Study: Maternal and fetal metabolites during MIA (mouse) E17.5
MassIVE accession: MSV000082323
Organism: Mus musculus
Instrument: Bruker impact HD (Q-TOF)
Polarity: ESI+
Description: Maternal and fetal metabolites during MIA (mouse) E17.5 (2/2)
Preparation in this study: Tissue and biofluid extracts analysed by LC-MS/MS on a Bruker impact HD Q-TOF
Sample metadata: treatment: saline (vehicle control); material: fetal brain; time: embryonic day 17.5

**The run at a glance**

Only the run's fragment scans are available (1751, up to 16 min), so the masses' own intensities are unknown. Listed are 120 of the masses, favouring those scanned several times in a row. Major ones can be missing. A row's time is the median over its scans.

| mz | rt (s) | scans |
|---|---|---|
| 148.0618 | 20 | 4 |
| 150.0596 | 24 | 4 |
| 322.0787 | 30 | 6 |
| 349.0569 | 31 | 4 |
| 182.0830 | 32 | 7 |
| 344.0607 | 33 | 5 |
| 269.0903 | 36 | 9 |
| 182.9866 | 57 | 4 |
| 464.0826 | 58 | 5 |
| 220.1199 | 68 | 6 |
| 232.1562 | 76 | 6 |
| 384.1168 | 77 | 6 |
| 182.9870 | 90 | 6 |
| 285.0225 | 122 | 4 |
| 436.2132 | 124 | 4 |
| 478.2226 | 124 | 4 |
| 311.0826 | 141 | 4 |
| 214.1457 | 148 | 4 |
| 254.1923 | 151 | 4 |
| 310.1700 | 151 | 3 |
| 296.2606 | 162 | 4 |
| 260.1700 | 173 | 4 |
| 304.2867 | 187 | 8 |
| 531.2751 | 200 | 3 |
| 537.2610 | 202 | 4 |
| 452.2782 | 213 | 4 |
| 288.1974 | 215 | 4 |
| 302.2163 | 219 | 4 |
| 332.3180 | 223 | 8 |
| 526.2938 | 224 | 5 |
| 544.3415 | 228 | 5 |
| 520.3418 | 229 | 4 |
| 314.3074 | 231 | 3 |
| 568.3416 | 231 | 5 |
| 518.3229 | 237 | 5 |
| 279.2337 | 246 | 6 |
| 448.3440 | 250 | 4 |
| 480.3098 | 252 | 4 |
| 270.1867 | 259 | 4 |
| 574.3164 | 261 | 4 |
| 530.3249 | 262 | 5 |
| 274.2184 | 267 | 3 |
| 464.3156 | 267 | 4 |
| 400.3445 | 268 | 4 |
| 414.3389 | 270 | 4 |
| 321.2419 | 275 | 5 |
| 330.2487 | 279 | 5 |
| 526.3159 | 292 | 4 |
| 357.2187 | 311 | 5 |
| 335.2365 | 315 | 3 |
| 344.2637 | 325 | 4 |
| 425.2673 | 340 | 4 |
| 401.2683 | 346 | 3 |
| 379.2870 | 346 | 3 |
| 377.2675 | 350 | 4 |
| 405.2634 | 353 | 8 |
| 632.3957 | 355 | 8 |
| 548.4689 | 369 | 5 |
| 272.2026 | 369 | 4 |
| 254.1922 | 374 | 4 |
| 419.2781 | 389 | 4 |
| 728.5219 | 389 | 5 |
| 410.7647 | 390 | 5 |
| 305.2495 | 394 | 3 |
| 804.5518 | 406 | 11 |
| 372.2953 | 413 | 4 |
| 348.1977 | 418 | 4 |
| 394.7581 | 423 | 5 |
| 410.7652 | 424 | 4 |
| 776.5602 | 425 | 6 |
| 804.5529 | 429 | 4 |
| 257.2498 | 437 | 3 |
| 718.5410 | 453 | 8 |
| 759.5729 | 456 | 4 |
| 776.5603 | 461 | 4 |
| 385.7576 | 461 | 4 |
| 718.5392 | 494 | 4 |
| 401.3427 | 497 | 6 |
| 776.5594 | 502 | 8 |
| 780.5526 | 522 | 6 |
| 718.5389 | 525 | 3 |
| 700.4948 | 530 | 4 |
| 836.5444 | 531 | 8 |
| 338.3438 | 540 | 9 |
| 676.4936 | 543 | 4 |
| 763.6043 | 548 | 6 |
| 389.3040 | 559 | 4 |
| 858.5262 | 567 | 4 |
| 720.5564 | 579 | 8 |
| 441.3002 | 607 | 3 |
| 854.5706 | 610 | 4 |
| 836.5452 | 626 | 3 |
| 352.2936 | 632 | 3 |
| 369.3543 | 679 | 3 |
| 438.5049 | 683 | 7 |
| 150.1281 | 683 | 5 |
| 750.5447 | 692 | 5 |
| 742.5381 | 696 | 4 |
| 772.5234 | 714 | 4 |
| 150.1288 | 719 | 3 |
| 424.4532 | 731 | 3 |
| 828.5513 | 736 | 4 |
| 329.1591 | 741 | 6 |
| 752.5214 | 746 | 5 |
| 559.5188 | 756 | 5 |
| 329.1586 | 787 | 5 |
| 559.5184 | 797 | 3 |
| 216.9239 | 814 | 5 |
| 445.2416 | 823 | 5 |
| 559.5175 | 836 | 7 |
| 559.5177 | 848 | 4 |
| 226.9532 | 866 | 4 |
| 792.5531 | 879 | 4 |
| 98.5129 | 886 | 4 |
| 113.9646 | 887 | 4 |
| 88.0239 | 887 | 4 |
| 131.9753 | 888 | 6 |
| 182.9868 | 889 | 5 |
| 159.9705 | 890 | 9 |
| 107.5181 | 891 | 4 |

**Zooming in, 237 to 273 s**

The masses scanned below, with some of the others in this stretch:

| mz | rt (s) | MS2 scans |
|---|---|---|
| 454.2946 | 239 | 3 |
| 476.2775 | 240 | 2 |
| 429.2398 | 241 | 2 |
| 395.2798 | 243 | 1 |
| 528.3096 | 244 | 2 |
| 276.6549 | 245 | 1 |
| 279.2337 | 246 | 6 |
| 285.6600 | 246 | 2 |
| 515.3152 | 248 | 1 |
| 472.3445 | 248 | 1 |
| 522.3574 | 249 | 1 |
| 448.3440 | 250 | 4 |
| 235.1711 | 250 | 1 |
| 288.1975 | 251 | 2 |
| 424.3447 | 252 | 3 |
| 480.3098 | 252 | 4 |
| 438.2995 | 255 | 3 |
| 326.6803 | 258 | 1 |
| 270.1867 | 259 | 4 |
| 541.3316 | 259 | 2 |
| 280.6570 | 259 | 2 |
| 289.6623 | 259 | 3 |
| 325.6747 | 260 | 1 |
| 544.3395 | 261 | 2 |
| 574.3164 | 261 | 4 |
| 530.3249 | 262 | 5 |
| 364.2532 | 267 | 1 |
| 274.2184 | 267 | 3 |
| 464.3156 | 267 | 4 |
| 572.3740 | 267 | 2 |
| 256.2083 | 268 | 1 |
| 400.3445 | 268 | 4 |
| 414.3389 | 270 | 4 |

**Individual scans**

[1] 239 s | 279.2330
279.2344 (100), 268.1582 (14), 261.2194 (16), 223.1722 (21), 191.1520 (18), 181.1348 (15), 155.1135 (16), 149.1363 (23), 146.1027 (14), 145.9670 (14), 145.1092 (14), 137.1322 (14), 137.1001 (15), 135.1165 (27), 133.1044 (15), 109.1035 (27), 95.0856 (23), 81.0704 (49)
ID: Assigned ions: 223.1722 C14H23O2+, 95.0856 C7H11+, 81.0704 C6H9+. The ion is C18H31O2+.

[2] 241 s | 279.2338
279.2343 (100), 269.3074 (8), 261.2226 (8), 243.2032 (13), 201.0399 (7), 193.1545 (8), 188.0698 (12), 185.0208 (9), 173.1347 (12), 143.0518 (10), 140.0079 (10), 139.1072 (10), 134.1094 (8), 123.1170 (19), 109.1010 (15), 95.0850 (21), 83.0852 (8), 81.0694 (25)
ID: Fragments: 123.1170 C9H15+, 109.1010 C8H13+. Ion formula probably C18H31O2+.

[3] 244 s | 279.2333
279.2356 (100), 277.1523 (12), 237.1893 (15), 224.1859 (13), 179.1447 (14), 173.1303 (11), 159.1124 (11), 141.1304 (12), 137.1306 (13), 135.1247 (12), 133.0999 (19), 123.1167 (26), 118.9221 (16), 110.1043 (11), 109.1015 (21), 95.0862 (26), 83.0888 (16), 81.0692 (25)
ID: Peaks explained: 179.1447 C12H19O+, 109.1015 C8H13+, 95.0862 C7H11+. The ion is C18H31O2+.

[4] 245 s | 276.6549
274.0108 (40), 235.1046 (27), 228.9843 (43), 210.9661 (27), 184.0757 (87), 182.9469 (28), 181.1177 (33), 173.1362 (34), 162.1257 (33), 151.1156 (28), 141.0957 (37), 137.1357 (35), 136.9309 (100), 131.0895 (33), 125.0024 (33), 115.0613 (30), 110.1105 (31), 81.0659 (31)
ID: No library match. Formula: undetermined.

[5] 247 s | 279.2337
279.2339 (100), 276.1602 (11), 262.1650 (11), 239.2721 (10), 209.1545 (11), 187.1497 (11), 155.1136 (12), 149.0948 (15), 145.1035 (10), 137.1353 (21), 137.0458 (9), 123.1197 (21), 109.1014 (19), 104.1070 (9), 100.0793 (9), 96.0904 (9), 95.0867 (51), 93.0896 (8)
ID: Fragments: 209.1545 C13H21O2+, 109.1014 C8H13+, 95.0867 C7H11+. The ion is C18H31O2+.

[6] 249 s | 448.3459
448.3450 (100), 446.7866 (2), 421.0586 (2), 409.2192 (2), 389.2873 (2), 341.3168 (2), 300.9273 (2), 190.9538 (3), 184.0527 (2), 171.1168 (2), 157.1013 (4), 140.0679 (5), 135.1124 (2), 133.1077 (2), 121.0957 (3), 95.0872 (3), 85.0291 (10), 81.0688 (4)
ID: The ion is C27H46NO4+. A better scan would help confirm this.

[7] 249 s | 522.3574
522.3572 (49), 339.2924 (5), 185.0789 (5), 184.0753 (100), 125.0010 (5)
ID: Peaks explained: 339.2924 C21H39O3+, 184.0753 C5H15NO4P+, 125.0010 C2H6O4P+. The ion is C26H53NO7P+. Likely class: Glycerophospholipids.

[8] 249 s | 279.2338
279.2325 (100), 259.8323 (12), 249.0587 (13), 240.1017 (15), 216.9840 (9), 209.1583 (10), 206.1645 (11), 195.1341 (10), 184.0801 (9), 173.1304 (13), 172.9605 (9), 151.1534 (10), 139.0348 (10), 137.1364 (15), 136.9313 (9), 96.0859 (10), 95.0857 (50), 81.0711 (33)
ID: Peaks explained: 95.0857 C7H11+, 81.0711 C6H9+. Ion formula probably C18H31O2+.

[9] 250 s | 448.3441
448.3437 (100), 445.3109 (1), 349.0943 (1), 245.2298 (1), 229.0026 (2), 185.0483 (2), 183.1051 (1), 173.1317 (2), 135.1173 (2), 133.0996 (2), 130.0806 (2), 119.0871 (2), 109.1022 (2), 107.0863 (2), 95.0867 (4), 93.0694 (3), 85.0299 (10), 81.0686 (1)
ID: Assigned product ions: 135.1173 C10H15+, 119.0871 C9H11+, 109.1022 C8H13+, 107.0863 C8H11+, 95.0867 C7H11+, 85.0299 C4H5O2+. The ion is C27H46NO4+.

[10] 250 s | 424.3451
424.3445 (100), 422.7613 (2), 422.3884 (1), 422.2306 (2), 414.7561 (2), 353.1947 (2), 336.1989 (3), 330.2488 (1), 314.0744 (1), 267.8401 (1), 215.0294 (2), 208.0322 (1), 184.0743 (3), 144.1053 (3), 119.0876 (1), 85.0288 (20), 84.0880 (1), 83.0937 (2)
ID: Ion formula probably C25H46NO4+. A better scan would help confirm this.

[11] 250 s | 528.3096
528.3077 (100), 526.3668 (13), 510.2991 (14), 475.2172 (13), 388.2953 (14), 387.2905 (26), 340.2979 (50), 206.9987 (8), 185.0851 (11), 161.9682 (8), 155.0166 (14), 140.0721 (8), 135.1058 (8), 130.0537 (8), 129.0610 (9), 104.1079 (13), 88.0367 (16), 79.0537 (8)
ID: Fragment formulas: 510.2991 C27H45NO6P+, 387.2905 C25H39O3+, 104.1079 C5H14NO+. Precursor ion composition C27H47NO7P+; no structure assigned.

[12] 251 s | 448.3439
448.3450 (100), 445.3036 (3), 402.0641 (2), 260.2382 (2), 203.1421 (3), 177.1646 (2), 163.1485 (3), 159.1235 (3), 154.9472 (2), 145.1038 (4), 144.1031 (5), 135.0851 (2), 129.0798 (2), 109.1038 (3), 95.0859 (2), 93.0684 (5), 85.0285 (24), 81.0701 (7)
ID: Peaks explained: 144.1031 C7H14NO2+, 85.0285 C4H5O2+, 81.0701 C6H9+. The ion is C27H46NO4+.

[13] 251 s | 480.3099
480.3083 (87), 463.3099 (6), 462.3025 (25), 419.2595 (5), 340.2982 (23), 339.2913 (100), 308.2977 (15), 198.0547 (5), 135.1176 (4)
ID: Assigned ions: 462.3025 C23H45NO6P+, 419.2595 C21H40O6P+, 339.2913 C21H39O3+, 308.2977 C20H38NO+. [M+H]+ of LPE 18:1, C23H46NO7P (rule-based lipid annotation). The chain is known only by its carbons and double bonds.

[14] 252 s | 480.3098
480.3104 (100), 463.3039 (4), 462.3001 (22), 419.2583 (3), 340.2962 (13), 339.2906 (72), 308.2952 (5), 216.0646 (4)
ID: Fragment formulas: 462.3001 C23H45NO6P+, 339.2906 C21H39O3+. Lipid: LPE 18:1 (C23H46NO7P, [M+H]+). Double-bond position and branching are not determined.

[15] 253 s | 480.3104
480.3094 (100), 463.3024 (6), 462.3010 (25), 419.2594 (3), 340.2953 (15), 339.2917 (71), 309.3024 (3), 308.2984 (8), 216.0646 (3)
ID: Assigned ions: 462.3010 C23H45NO6P+, 419.2594 C21H40O6P+, 339.2917 C21H39O3+, 308.2984 C20H38NO+. Lipid: LPE 18:1 (C23H46NO7P, [M+H]+). The chain is known only by its carbons and double bonds.

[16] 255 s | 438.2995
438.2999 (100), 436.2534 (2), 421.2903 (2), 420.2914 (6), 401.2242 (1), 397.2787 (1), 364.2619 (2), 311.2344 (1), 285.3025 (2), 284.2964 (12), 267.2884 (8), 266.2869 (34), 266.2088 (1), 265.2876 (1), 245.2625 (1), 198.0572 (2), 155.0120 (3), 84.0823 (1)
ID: Fragment formulas: 420.2914 C21H43NO5P+, 284.2964 C18H38NO+, 266.2869 C18H36N+, 155.0120 C3H8O5P+. Ion C21H45NO6P+, likely [M+H]+ of C21H44NO6P; structure open. Likely class: Glycerophospholipids.

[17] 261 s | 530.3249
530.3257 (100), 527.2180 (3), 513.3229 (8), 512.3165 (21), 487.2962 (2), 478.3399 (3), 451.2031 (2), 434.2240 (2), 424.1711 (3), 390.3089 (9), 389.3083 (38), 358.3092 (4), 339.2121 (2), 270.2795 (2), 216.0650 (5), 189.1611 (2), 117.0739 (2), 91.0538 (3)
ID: Peaks explained: 512.3165 C27H47NO6P+, 389.3083 C25H41O3+, 339.2121 C19H32O3P+, 216.0650 C5H15NO6P+. LPE 22:4, C27H48NO7P, [M+H]+; lysophosphatidylethanolamine by its class-specific fragments. The chain is known only by its carbons and double bonds.

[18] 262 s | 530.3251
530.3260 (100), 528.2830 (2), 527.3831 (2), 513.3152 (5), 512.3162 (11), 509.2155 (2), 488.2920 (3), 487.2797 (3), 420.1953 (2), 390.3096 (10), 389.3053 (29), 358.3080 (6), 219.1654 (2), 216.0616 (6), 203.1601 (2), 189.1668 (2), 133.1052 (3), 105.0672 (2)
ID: lysophosphatidylethanolamine; LPE 22:4; C27H48NO7P; [M+H]+.

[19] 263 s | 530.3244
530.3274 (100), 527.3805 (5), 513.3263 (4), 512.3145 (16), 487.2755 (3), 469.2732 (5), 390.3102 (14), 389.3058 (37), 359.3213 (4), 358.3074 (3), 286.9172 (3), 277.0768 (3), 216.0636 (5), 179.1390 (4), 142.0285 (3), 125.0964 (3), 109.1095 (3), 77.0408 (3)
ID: Peaks explained: 512.3145 C27H47NO6P+, 469.2732 C25H42O6P+, 389.3058 C25H41O3+, 216.0636 C5H15NO6P+. Level 3: LPE 22:4 | C27H48NO7P | [M+H]+. The chain is known only by its carbons and double bonds.

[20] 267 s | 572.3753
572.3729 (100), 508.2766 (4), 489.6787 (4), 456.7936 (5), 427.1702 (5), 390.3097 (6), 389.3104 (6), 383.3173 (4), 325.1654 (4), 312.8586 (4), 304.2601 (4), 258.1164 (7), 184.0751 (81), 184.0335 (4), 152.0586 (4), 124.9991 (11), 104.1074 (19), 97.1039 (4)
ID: Peaks explained: 383.3173 C23H43O4+, 184.0751 C5H15NO4P+, 104.1074 C5H14NO+. Lipid: LPC 22:4 (C30H54NO7P, [M+H]+).

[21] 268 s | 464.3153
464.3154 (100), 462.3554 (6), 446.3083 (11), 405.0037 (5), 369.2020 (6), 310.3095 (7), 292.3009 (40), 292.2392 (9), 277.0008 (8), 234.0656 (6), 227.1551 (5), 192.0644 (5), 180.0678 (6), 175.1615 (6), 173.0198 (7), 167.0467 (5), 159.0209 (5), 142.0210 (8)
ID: The ion is C23H47NO6P+. A better scan would help confirm this.

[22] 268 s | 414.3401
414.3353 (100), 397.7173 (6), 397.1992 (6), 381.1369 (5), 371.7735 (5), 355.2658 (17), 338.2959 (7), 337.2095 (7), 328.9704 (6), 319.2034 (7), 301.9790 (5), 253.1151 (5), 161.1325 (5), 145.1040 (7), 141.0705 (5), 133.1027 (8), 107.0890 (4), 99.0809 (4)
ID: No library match. Formula: undetermined. Low-mass fragments fit 141.0705 C11H9+, 133.1027 C10H13+.

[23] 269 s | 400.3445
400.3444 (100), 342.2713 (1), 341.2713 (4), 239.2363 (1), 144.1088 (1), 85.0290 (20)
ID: Assigned product ions: 341.2713 C20H37O4+, 85.0290 C4H5O2+. The ion is C23H46NO4+. Likely class: Fatty Acyls.

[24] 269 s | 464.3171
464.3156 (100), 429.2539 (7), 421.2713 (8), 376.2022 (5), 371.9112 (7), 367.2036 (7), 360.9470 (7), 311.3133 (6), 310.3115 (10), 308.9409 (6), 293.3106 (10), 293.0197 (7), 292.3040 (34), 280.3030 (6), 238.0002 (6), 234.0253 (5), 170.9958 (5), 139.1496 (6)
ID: The ion is C23H47NO6P+. A better scan would help confirm this.

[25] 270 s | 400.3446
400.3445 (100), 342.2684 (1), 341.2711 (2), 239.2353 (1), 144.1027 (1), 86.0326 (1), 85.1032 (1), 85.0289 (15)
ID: Fragment formulas: 341.2711 C20H37O4+, 85.0289 C4H5O2+. Fragments are those of a acylcarnitine. Mass fits CAR 16:0, C23H45NO4, as [M+H]+.

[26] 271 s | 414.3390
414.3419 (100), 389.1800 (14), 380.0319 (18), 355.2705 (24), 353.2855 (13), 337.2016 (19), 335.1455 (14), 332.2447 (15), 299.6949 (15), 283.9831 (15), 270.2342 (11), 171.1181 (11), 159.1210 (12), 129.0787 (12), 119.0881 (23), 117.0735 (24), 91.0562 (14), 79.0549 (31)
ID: Assigned ions: 353.2855 C25H37O+, 171.1181 C13H15+, 79.0549 C6H7+. Ion formula probably C27H44NO2+. Much of the strong signal is not assigned to this ion.

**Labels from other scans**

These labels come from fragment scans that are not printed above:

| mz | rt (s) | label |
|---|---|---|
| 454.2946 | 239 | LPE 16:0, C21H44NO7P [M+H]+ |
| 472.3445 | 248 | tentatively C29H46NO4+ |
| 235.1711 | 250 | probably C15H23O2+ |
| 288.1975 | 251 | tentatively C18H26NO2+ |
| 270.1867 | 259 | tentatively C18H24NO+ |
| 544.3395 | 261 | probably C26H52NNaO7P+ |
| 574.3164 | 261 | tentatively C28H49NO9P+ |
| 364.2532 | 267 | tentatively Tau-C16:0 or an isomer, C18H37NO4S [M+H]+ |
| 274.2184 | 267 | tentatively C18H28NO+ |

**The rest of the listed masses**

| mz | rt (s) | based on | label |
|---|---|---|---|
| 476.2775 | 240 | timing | probably [M+Na]+ of the molecule that gives 454.2946 (LPE 16:0) |
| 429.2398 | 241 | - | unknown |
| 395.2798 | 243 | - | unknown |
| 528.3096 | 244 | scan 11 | C27H47NO7P+ |
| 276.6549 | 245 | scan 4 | unknown |
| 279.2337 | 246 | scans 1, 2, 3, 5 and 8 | probably C18H31O2+ |
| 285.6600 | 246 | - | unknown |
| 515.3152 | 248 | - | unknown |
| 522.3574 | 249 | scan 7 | C26H53NO7P+ |
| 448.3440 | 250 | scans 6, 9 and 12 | probably C27H46NO4+ |
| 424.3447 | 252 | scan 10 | tentatively C25H46NO4+ |
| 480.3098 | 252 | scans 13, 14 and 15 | LPE 18:1, C23H46NO7P [M+H]+ |
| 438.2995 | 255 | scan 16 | probably C21H44NO6P [M+H]+ |
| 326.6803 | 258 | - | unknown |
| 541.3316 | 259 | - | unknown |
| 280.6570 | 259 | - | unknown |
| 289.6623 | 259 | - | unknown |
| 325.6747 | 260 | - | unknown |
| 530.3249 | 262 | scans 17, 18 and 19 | LPE 22:4, C27H48NO7P [M+H]+ |
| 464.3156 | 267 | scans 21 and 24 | probably C23H47NO6P+ |
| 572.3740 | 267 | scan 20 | LPC 22:4, C30H54NO7P [M+H]+ |
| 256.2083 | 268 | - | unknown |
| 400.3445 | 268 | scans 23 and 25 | CAR 16:0, C23H45NO4 [M+H]+ |
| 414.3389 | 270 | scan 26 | tentatively C27H44NO2+ (the spectrum may be mixed) |

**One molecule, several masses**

- At 239 s, 2 masses probably come from one molecule, LPE 16:0 (C21H44NO7P): 454.2946 [M+H]+ and 476.2775 [M+Na]+.